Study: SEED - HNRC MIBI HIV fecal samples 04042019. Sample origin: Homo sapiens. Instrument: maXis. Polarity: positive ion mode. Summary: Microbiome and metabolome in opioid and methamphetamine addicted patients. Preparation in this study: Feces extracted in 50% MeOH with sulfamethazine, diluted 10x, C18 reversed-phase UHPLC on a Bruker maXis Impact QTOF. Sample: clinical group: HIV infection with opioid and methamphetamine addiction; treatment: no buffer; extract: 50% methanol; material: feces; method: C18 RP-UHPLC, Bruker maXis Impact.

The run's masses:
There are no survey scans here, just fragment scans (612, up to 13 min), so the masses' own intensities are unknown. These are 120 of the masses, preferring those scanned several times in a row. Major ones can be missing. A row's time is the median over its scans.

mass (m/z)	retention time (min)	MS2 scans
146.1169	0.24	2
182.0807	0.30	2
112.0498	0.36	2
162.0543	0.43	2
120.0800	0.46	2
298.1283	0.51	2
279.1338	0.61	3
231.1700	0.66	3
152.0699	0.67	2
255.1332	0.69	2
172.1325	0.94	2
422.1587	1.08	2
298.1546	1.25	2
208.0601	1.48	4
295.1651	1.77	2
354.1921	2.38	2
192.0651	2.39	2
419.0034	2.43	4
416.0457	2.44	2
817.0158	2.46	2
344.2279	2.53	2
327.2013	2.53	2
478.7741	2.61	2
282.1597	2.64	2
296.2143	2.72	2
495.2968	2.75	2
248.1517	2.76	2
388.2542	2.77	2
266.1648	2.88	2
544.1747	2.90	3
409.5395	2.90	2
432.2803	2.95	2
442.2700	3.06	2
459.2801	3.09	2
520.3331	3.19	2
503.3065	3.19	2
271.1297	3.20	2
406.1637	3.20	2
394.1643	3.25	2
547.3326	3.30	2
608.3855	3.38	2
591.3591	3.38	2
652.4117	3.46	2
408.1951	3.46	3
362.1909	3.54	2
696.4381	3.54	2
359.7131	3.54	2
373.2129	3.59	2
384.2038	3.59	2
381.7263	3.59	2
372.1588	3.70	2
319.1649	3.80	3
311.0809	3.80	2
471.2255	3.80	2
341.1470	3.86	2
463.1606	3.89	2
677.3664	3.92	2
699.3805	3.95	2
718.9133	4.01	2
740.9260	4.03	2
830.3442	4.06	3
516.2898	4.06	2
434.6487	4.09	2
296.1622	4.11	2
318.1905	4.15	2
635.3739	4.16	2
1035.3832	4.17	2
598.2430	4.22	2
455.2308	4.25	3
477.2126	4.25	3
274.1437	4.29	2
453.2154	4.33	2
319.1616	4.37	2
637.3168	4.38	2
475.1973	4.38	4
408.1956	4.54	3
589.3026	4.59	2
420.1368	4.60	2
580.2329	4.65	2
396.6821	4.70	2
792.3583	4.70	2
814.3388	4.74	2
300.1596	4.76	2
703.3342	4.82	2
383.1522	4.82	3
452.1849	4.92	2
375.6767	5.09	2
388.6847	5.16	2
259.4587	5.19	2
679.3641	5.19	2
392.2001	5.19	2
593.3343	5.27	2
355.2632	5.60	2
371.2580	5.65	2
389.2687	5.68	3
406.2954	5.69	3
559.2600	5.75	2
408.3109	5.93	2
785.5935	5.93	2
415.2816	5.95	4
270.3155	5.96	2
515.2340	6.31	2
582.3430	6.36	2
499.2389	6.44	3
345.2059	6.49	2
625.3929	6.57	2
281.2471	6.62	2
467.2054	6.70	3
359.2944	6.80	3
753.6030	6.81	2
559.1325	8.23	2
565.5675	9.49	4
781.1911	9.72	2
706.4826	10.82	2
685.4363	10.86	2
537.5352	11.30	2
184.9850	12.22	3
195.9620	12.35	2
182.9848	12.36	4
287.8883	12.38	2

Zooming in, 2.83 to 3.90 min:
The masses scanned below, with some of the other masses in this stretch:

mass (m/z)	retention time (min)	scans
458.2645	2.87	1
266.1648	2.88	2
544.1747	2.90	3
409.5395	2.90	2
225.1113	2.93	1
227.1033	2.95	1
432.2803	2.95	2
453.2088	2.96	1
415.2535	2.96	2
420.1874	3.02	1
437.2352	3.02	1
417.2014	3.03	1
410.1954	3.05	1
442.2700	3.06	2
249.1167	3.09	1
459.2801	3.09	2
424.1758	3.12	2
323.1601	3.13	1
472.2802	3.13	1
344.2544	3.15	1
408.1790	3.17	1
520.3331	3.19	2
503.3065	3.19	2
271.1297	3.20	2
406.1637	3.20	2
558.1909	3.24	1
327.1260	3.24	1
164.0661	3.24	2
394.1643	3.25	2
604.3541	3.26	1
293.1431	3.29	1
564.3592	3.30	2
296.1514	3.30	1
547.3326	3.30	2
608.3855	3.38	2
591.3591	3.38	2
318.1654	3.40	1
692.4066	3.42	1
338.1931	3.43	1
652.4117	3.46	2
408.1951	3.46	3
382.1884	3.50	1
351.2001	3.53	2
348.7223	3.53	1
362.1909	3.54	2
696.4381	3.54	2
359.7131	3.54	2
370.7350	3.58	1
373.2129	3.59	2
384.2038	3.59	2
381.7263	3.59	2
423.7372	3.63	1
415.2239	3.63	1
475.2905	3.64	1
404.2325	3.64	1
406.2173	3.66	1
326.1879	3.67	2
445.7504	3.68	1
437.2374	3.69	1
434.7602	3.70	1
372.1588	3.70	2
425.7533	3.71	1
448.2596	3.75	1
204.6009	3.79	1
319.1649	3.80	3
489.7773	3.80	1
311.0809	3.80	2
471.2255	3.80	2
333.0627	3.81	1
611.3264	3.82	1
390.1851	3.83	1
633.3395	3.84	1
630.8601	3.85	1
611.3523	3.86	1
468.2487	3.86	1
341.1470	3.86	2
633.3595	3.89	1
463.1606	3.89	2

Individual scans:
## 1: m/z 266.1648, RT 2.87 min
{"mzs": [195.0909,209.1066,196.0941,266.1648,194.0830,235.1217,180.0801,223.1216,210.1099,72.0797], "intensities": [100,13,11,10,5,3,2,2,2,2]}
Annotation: Neutral formula C17H19N3 ([M+H]+); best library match Mirtazapine, SMILES CN1CCN2c3ncccc3Cc3ccccc3C2C1.
Fragment ions:
  m/z 266.1648 C17H20N3+ precursor
  m/z 235.1217 C16H15N2+ loss of CH5N
  m/z 223.1216 C15H15N2+ loss of C2H5N
  m/z 209.1066 C14H13N2+ loss of C3H7N
  m/z 195.0909 C13H11N2+ loss of C4H9N
  m/z 180.0801 C13H10N+ loss of C4H10N2

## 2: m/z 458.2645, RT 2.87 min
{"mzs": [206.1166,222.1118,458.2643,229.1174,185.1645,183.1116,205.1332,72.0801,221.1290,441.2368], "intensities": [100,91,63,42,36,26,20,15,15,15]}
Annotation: Likely formula C25H35N3O5 ([M+H]+, ion C25H36N3O5+).
Fragment ions:
  m/z 458.2643 C25H36N3O5+ precursor
  m/z 441.2368 C25H33N2O5+ loss of NH3
  m/z 229.1174 C10H17N2O4+
  m/z 222.1118 C12H16NO3+
  m/z 206.1166 C12H16NO2+
  m/z 205.1332 C12H17N2O+
  m/z 185.1645 C10H21N2O+
  m/z 183.1116 C9H15N2O2+
  m/z 72.0801 C4H10N+

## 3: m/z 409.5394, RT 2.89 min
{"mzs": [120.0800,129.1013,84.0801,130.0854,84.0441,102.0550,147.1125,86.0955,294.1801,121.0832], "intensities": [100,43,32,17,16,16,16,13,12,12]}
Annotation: Fragments with one fitting formula: 120.0800 C8H10N+, 102.0550 C4H8NO2+, 86.0955 C5H12N+, 84.0801 C5H10N+, 84.0441 C4H6NO+. Possible markers: 120.0800 (phenylalanine immonium), 84.0801 (lysine or pipecolate immonium), 84.0441 (glutamate or glutamine fragment).

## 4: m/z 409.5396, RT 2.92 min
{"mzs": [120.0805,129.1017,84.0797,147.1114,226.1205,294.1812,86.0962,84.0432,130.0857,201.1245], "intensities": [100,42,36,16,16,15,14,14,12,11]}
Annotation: Fragments with one fitting formula: 147.1114 C6H15N2O2+, 130.0857 C6H12NO2+, 129.1017 C6H13N2O+, 120.0805 C8H10N+, 86.0962 C5H12N+, 84.0797 C5H10N+, 84.0432 C4H6NO+. Possible markers: 120.0805 (phenylalanine immonium), 84.0797 (lysine or pipecolate immonium).

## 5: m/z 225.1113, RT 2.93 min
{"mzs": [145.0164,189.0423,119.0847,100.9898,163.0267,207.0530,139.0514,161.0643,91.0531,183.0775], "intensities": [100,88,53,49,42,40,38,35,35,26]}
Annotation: The ion is C12H17O4+. A better scan would help confirm this. Some main peaks are unassigned, so the spectrum may be mixed.

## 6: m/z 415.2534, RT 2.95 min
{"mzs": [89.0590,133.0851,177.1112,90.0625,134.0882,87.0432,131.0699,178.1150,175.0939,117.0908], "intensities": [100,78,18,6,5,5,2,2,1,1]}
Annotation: Level 3: C18H38O10 | [M+H]+ | Nonaethylene glycol or isomer | OCCOCCOCCOCCOCCOCCOCCOCCOCCO.
Fragment ions:
  m/z 177.1112 C8H17O4+
  m/z 133.0851 C6H13O3+
  m/z 131.0699 C6H11O3+
  m/z 89.0590 C4H9O2+
  m/z 87.0432 C4H7O2+

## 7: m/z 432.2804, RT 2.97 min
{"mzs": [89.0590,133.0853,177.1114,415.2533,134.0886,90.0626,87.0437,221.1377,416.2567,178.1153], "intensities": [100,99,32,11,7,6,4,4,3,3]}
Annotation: Comes out with scan 6, and the two masses fit one molecule, C18H38O10, as [M+H]+ there and [M+NH4]+ here. Likely Nonaethylene glycol, OCCOCCOCCOCCOCCOCCOCCOCCOCCO (C18H38O10, [M+NH4]+). Class: Organooxygen compounds.
Chance of each structure for C18H38O10 [M+NH4]+:
  Nonaethylene glycol, OCCOCCOCCOCCOCCOCCOCCOCCOCCO (0.88)
  not listed (0.12)
Fragment ions:
  m/z 415.2533 C18H39O10+ loss of NH3
  m/z 221.1377 C10H21O5+ from *CCOCCOCCOCCOCCO
  m/z 177.1114 C8H17O4+ from *CCOCCOCCOCCO
  m/z 133.0853 C6H13O3+ from *CCOCCOCCO
  m/z 89.0590 C4H9O2+ from *CCOCCO
  m/z 87.0437 C4H7O2+

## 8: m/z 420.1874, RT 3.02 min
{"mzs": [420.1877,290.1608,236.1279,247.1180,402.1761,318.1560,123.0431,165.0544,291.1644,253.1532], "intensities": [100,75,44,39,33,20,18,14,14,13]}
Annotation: Likely formula C19H25N5O6 ([M+H]+, ion C19H26N5O6+).
Chance of each structure for C19H25N5O6 [M+H]+:
  COc1cc2nc(N3CCN(C(=O)C(O)CCC(=O)O)CC3)nc(N)c2cc1OC (0.15)
  COc1cc2nc(N3CCN(C(=O)C(=O)CC(O)CO)CC3)nc(N)c2cc1OC (in silico) (0.05)
  COc1cc2nc(N3CCN(C(=O)C(=O)C(O)CCO)CC3)nc(N)c2cc1OC (in silico) (0.03)
  not listed (0.77)
Fragment ions:
  m/z 420.1877 C19H26N5O6+ precursor
  m/z 402.1761 C19H24N5O5+ loss of H2O
  m/z 290.1608 C14H20N5O2+
  m/z 253.1532 C13H21N2O3+
  m/z 247.1180 C12H15N4O2+
  m/z 236.1279 C13H18NO3+
  m/z 165.0544 C9H9O3+
  m/z 123.0431 C7H7O2+

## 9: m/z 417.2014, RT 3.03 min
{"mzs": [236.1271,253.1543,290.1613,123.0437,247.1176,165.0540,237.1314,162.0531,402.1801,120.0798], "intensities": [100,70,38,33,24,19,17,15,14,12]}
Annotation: Likely formula C22H28N2O6 ([M+H]+, ion C22H29N2O6+).
Fragment ions:
  m/z 290.1613 C16H22N2O3+•
  m/z 253.1543 C13H21N2O3+
  m/z 247.1176 C11H19O6+
  m/z 236.1271 C13H18NO3+
  m/z 165.0540 C9H9O3+
  m/z 123.0437 C7H7O2+
  m/z 120.0798 C8H10N+

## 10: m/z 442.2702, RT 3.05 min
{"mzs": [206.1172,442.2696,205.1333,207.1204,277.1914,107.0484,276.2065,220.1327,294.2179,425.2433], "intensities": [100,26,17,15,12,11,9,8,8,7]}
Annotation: Likely formula C25H35N3O4 ([M+H]+, ion C25H36N3O4+).
Chance of each structure for C25H35N3O4 [M+H]+:
  NCCCCN(CCCNC(=O)CCc1ccc(O)cc1)C(=O)CCc1ccc(O)cc1 (in silico) (0.11)
  O=C(CCc1ccc(O)cc1)NCCCCNCCCNC(=O)CCc1ccc(O)cc1 (in silico) (0.05)
  not listed (0.84)
Fragment ions:
  m/z 442.2696 C25H36N3O4+ precursor
  m/z 425.2433 C25H33N2O4+ loss of NH3
  m/z 276.2065 C16H26N3O+
  m/z 220.1327 C13H18NO2+
  m/z 206.1172 C12H16NO2+
  m/z 205.1333 C12H17N2O+
  m/z 107.0484 C7H7O+

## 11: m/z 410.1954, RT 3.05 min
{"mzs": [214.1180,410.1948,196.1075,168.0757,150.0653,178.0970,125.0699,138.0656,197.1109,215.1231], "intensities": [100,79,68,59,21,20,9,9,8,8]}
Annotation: Fragments with one fitting formula: 168.0757 C7H10N3O2+.

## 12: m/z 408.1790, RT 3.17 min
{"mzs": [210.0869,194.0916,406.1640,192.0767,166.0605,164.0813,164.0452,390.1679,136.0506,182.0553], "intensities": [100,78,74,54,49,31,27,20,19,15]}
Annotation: Neutral losses: H2O to 390.1679. Ranked ion formulas (unconfirmed): C16H30N3O7S+, score 0.48.

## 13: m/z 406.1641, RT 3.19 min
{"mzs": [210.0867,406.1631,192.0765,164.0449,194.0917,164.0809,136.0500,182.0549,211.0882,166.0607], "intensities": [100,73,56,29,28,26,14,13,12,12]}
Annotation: Tentatively O=c1n(CCCN2CCN(c3cccc(Cl)c3)CC2)nc2n1C=CC(O)C2O or a related isomer (C19H24ClN5O3, [M+H]+).
Chance of each structure for C19H24ClN5O3 [M+H]+:
  O=c1n(CCCN2CCN(c3cccc(Cl)c3)CC2)nc2n1C=CC(O)C2O (0.31)
  not listed (0.69)
Fragment ions:
  m/z 406.1631 C19H25ClN5O3+ precursor
  m/z 210.0867 C9H12N3O3+
  m/z 194.0917 C9H12N3O2+
  m/z 192.0765 C9H10N3O2+
  m/z 182.0549 C7H8N3O3+
  m/z 166.0607 C7H8N3O2+
  m/z 164.0809 C8H10N3O+
  m/z 164.0449 C7H6N3O2+
  m/z 136.0500 C6H6N3O+

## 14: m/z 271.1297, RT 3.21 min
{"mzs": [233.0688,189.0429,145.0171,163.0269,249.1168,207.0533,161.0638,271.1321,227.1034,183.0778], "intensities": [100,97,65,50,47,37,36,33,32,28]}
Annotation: Reads as calcium adduct ion (CaC9H24N2O3Na+).

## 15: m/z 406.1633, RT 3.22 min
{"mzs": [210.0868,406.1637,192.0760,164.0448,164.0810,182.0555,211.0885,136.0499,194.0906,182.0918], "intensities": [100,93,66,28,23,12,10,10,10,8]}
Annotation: Likely formula C19H24ClN5O3 ([M+H]+, ion C19H25ClN5O3+).
Chance of each structure for C19H24ClN5O3 [M+H]+:
  O=c1n(CCCN2CCN(c3cccc(Cl)c3)CC2)nc2n1C=CC(O)C2O (0.12)
  not listed (0.88)
Fragment ions:
  m/z 406.1637 C19H25ClN5O3+ precursor
  m/z 210.0868 C9H12N3O3+
  m/z 194.0906 C9H12N3O2+
  m/z 192.0760 C9H10N3O2+
  m/z 182.0918 C8H12N3O2+
  m/z 182.0555 C7H8N3O3+
  m/z 164.0810 C8H10N3O+
  m/z 164.0448 C7H6N3O2+
  m/z 136.0499 C6H6N3O+

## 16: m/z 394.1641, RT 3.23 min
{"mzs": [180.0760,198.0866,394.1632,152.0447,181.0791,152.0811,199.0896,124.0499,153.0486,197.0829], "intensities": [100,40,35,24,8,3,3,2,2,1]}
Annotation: Fragments with one fitting formula: 152.0447 C6H6N3O2+. Ranked ion formulas (unconfirmed): C15H28N3O7S+, score 0.42.

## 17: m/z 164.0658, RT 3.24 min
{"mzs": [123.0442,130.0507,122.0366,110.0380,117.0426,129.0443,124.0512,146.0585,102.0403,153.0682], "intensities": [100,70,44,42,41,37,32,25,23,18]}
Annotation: No confident match or formula.

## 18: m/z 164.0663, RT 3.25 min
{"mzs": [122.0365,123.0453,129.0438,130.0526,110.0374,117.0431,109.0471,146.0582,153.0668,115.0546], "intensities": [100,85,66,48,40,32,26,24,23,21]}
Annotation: Unknown.

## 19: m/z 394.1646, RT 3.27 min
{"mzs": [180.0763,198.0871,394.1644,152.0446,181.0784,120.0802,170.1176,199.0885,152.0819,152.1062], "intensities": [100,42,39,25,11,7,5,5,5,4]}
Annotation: Fragments with one fitting formula: 170.1176 C9H16NO2+, 152.0446 C6H6N3O2+, 120.0802 C8H10N+. Ranked ion formulas (unconfirmed): C15H28N3O7S+, score 0.12.

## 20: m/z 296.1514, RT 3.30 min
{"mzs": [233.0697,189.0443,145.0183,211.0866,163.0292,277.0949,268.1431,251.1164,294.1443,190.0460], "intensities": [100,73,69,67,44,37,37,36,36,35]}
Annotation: Unknown.

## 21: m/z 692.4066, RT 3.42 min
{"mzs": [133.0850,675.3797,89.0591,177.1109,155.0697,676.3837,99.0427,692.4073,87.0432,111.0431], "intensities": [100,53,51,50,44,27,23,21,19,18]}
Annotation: Likely formula C30H58O16 ([M+NH4]+, ion C30H62NO16+).
Chance of each structure for C30H58O16 [M+NH4]+:
  OCCOCCOCCOCCOCCOCCOC1COC2C(OCCOCCOCCOCCOCCOCCO)COC12 (in silico) (0.08)
  O=C(O)CCCCC(=O)OCCOCCOCCOCCOCCOCCOCCOCCOCCOCCOCCOCCO (0.04)
  O=C(CCCCC(=O)OCCOCCOCCOCCOCCOCCO)OCCOCCOCCOCCOCCOCCO (in silico) (0.03)
  not listed (0.85)
Fragment ions:
  m/z 692.4073 C30H62NO16+ precursor
  m/z 675.3797 C30H59O16+ loss of NH3
  m/z 177.1109 C8H17O4+
  m/z 155.0697 C8H11O3+
  m/z 133.0850 C6H13O3+
  m/z 111.0431 C6H7O2+
  m/z 99.0427 C5H7O2+
  m/z 89.0591 C4H9O2+
  m/z 87.0432 C4H7O2+

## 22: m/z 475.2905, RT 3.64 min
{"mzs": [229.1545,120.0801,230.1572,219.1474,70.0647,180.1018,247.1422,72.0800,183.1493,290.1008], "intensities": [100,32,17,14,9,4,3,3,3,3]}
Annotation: The ion is C25H39N4O5+.
Fragment ions:
  m/z 229.1545 C11H21N2O3+
  m/z 219.1474 C13H19N2O+
  m/z 120.0801 C8H10N+
  m/z 70.0647 C4H8N+

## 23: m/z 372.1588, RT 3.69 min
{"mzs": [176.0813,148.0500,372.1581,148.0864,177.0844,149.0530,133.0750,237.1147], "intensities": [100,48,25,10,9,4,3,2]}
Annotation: [M+H]+, C19H22ClN5O, O=c1n(CCCN2CCN(c3cccc(Cl)c3)CC2)nc2ccccn12, Trazodone [level 2].
Fragment ions:
  m/z 372.1581 C19H23ClN5O+ precursor
  m/z 237.1147 C13H18ClN2+ from *CCCN1CCN(c2cccc(Cl)c2)CC1
  m/z 176.0813 C9H10N3O+ from *CCCn1nc2ccccn2c1=O
  m/z 148.0864 C8H10N3+
  m/z 148.0500 C7H6N3O+ from *Cn1nc2ccccn2c1=O
  m/z 133.0750 C8H9N2+

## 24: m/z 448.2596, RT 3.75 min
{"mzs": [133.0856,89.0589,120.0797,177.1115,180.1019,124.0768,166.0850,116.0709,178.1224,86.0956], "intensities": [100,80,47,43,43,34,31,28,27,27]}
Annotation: Fragments with one fitting formula: 133.0856 C6H13O3+, 120.0797 C8H10N+, 116.0709 C5H10NO2+, 89.0589 C4H9O2+, 86.0956 C5H12N+. Possible markers: 133.0856 (polyethylene glycol unit), 120.0797 (phenylalanine immonium), 89.0589 (polyethylene glycol unit).

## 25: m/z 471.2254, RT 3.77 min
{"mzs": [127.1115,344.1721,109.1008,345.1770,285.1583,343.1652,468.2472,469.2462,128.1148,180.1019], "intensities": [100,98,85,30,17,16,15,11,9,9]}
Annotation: Tentative composition C20H39O10S+. This ion alone may not settle the call.

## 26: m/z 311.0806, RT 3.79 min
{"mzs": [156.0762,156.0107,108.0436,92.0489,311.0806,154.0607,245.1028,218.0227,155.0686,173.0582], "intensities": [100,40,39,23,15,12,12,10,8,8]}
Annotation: C12H14N4O4S, seen as [M+H]+. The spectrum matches Sulfadimethoxine, COc1cc(NS(=O)(=O)c2ccc(N)cc2)nc(OC)n1 (MSI level 2). Alternative with the same formula: Sulfadoxine (COc1ncnc(NS(=O)(=O)c2ccc(N)cc2)c1OC).
Fragment ions:
  m/z 311.0806 C12H15N4O4S+ precursor
  m/z 245.1028 C12H13N4O2+ loss of H2O2S
  m/z 218.0227 C6H8N3O4S+ loss of C6H7N
  m/z 156.0762 C6H10N3O2+
  m/z 156.0107 C6H6NO2S+
  m/z 154.0607 C6H8N3O2+
  m/z 108.0436 C6H6NO+
  m/z 92.0489 C6H6N+

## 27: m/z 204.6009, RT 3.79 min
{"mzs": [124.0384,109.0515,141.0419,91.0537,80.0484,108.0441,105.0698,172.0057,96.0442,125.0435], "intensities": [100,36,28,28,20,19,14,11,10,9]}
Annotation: Unknown.

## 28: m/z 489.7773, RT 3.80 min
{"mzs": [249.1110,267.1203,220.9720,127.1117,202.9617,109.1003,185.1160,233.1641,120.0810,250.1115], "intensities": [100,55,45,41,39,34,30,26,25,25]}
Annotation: Fragments with one fitting formula: 127.1117 C8H15O+, 120.0810 C8H10N+, 109.1003 C8H13+. Possible markers: 120.0810 (phenylalanine immonium).

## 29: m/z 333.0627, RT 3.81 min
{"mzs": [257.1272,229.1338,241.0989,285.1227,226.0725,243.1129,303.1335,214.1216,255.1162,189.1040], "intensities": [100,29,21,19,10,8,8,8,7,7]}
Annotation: Elutes with scan 26, and the two masses fit one molecule, C12H14N4O4S, as [M+H]+ there and [M+Na]+ here. The ion is then C12H14N4NaO4S+.

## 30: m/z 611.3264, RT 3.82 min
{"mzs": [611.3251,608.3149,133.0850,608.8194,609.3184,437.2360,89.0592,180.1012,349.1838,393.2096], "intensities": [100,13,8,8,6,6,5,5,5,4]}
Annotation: Fragments with one fitting formula: 89.0592 C4H9O2+. Possible markers: 89.0592 (polyethylene glycol unit).

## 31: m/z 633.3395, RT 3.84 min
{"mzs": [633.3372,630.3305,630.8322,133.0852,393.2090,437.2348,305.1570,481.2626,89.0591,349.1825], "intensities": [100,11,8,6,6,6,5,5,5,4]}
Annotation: Fragments with one fitting formula: 89.0591 C4H9O2+. Possible markers: 89.0591 (polyethylene glycol unit).

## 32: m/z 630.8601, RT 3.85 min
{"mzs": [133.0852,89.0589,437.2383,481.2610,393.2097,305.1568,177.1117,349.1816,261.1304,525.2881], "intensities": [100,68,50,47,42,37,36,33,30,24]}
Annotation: Fragments with one fitting formula: 89.0589 C4H9O2+. Possible markers: 89.0589 (polyethylene glycol unit).

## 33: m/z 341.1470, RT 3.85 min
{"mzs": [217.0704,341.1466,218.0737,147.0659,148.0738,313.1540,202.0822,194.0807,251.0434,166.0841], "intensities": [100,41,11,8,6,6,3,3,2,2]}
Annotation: Tentative composition C17H22N2NaO4+. A better scan would help confirm this.
Fragment ions:
  m/z 341.1466 C17H22N2NaO4+ precursor
  m/z 217.0704 C10H12NNaO3+•

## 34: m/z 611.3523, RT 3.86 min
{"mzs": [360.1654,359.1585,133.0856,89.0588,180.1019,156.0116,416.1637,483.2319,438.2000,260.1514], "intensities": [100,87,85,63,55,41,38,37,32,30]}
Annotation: Fragments with one fitting formula: 133.0856 C6H13O3+, 89.0588 C4H9O2+. Possible markers: 133.0856 (polyethylene glycol unit), 89.0588 (polyethylene glycol unit).

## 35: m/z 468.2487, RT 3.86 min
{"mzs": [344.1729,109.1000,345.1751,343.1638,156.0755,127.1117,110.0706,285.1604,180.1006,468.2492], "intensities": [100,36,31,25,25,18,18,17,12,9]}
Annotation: The ion is C26H34N3O5+. May be an in-source fragment.
Fragment ions:
  m/z 468.2492 C26H34N3O5+ precursor
  m/z 344.1729 C19H24N2O4+•
  m/z 343.1638 C19H23N2O4+
  m/z 180.1006 C10H14NO2+
  m/z 156.0755 C6H10N3O2+
  m/z 127.1117 C8H15O+
  m/z 110.0706 C5H8N3+
  m/z 109.1000 C8H13+

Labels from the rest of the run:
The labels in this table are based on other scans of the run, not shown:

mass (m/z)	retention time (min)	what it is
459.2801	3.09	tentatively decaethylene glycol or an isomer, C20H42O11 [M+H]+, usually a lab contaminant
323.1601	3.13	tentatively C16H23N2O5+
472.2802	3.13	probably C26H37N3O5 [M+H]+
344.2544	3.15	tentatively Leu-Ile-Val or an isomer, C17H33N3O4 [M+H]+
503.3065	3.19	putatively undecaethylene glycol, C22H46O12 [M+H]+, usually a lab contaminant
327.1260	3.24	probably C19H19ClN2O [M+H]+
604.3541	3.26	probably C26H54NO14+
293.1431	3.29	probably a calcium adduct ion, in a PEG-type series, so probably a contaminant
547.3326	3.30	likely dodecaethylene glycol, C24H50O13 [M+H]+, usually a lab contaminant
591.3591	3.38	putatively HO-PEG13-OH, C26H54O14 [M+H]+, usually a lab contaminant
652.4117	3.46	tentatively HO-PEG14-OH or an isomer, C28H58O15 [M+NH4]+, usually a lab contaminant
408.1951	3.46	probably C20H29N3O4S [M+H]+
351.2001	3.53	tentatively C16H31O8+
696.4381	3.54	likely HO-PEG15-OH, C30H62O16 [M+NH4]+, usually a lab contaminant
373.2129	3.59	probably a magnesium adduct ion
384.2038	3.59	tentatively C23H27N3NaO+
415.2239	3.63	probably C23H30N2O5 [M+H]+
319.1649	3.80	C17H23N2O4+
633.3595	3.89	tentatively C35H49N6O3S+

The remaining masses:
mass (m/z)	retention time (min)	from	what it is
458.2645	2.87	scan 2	probably C25H35N3O5 [M+H]+
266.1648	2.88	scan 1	putatively Mirtazapine, C17H19N3 [M+H]+
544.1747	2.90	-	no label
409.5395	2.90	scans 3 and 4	no label
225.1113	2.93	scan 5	probably C12H17O4+ (the spectrum may be mixed)
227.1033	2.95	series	probably an ethoxylated polymer, in a series 44.026 Da apart in neutral mass
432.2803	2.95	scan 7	likely Nonaethylene glycol, C18H38O10 [M+NH4]+, usually a lab contaminant
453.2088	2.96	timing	probably [M+K]+ of the molecule that gives 432.2803 (likely Nonaethylene glycol), usually a lab contaminant
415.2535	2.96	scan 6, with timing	probably [M+H]+ of the molecule that gives 432.2803 (likely Nonaethylene glycol), usually a lab contaminant
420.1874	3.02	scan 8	probably C19H25N5O6 [M+H]+
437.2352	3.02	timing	probably [M+Na]+ of the molecule that gives 432.2803 (likely Nonaethylene glycol), usually a lab contaminant
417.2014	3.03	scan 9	probably C22H28N2O6 [M+H]+
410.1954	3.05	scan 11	no label
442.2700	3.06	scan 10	probably C25H35N3O4 [M+H]+
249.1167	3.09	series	probably an ethoxylated polymer, in a series 44.026 Da apart in neutral mass
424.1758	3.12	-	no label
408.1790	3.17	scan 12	no label
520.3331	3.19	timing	probably [M+NH4]+ of the molecule that gives 503.3065 (putatively undecaethylene glycol), usually a lab contaminant
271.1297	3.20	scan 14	probably a calcium adduct ion, in a PEG-type series, so probably a contaminant
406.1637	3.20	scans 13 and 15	tentatively O=c1n(CCCN2CCN(c3cccc(Cl)c3)CC2)nc2n1C=CC(O)C2O or an isomer, C19H24ClN5O3 [M+H]+
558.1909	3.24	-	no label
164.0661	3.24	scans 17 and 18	no label
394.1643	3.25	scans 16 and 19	no label
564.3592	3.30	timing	probably [M+NH4]+ of the molecule that gives 547.3326 (likely dodecaethylene glycol), usually a lab contaminant
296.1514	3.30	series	probably an ethoxylated polymer, in a series 44.026 Da apart in neutral mass
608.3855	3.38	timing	probably [M+NH4]+ of the molecule that gives 591.3591 (putatively HO-PEG13-OH), usually a lab contaminant
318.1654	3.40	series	probably an ethoxylated polymer, in a series 44.026 Da apart in neutral mass
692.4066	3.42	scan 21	probably C30H58O16 [M+NH4]+
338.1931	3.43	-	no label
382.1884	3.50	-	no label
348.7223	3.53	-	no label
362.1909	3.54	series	probably an ethoxylated polymer, in a series 44.026 Da apart in neutral mass
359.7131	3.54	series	probably an ethoxylated polymer, in a series 44.026 Da apart in neutral mass
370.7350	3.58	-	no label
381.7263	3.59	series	probably an ethoxylated polymer, in a series 44.026 Da apart in neutral mass
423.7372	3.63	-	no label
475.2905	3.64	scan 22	C25H39N4O5+
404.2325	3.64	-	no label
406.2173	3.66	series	probably an ethoxylated polymer, in a series 44.026 Da apart in neutral mass
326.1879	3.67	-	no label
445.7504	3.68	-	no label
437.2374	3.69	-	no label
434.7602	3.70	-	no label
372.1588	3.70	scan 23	putatively Trazodone, C19H22ClN5O [M+H]+
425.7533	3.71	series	probably an ethoxylated polymer, in a series 44.026 Da apart in neutral mass
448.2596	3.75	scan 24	no label
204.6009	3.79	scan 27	no label
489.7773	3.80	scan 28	no label
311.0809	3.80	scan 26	putatively Sulfadimethoxine or an isomer, C12H14N4O4S [M+H]+, often an added standard
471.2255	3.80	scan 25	tentatively C20H39O10S+
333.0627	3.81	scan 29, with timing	probably [M+Na]+ of the molecule that gives 311.0809 (putatively Sulfadimethoxine or an isomer), often an added standard
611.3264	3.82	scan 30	no label
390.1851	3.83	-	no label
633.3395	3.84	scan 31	no label
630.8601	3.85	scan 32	no label
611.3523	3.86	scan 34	no label
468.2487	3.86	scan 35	probably C26H34N3O5+
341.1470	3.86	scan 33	tentatively C17H22N2NaO4+
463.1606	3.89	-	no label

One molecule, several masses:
- At 2.95 min, 4 masses probably come from one molecule, likely Nonaethylene glycol (C18H38O10), usually a lab contaminant: 432.2803 [M+NH4]+, 415.2535 [M+H]+, 437.2352 [M+Na]+ and 453.2088 [M+K]+.
- At 3.19 min, 2 masses probably come from one molecule, putatively undecaethylene glycol (C22H46O12), usually a lab contaminant: 503.3065 [M+H]+ and 520.3331 [M+NH4]+.
- At 3.30 min, 2 masses probably come from one molecule, likely dodecaethylene glycol (C24H50O13), usually a lab contaminant: 547.3326 [M+H]+ and 564.3592 [M+NH4]+.
- At 3.38 min, 2 masses probably come from one molecule, putatively HO-PEG13-OH (C26H54O14), usually a lab contaminant: 591.3591 [M+H]+ and 608.3855 [M+NH4]+.
- At 3.80 min, 2 masses probably come from one molecule, putatively Sulfadimethoxine or an isomer (C12H14N4O4S), often an added standard: 311.0809 [M+H]+ and 333.0627 [M+Na]+.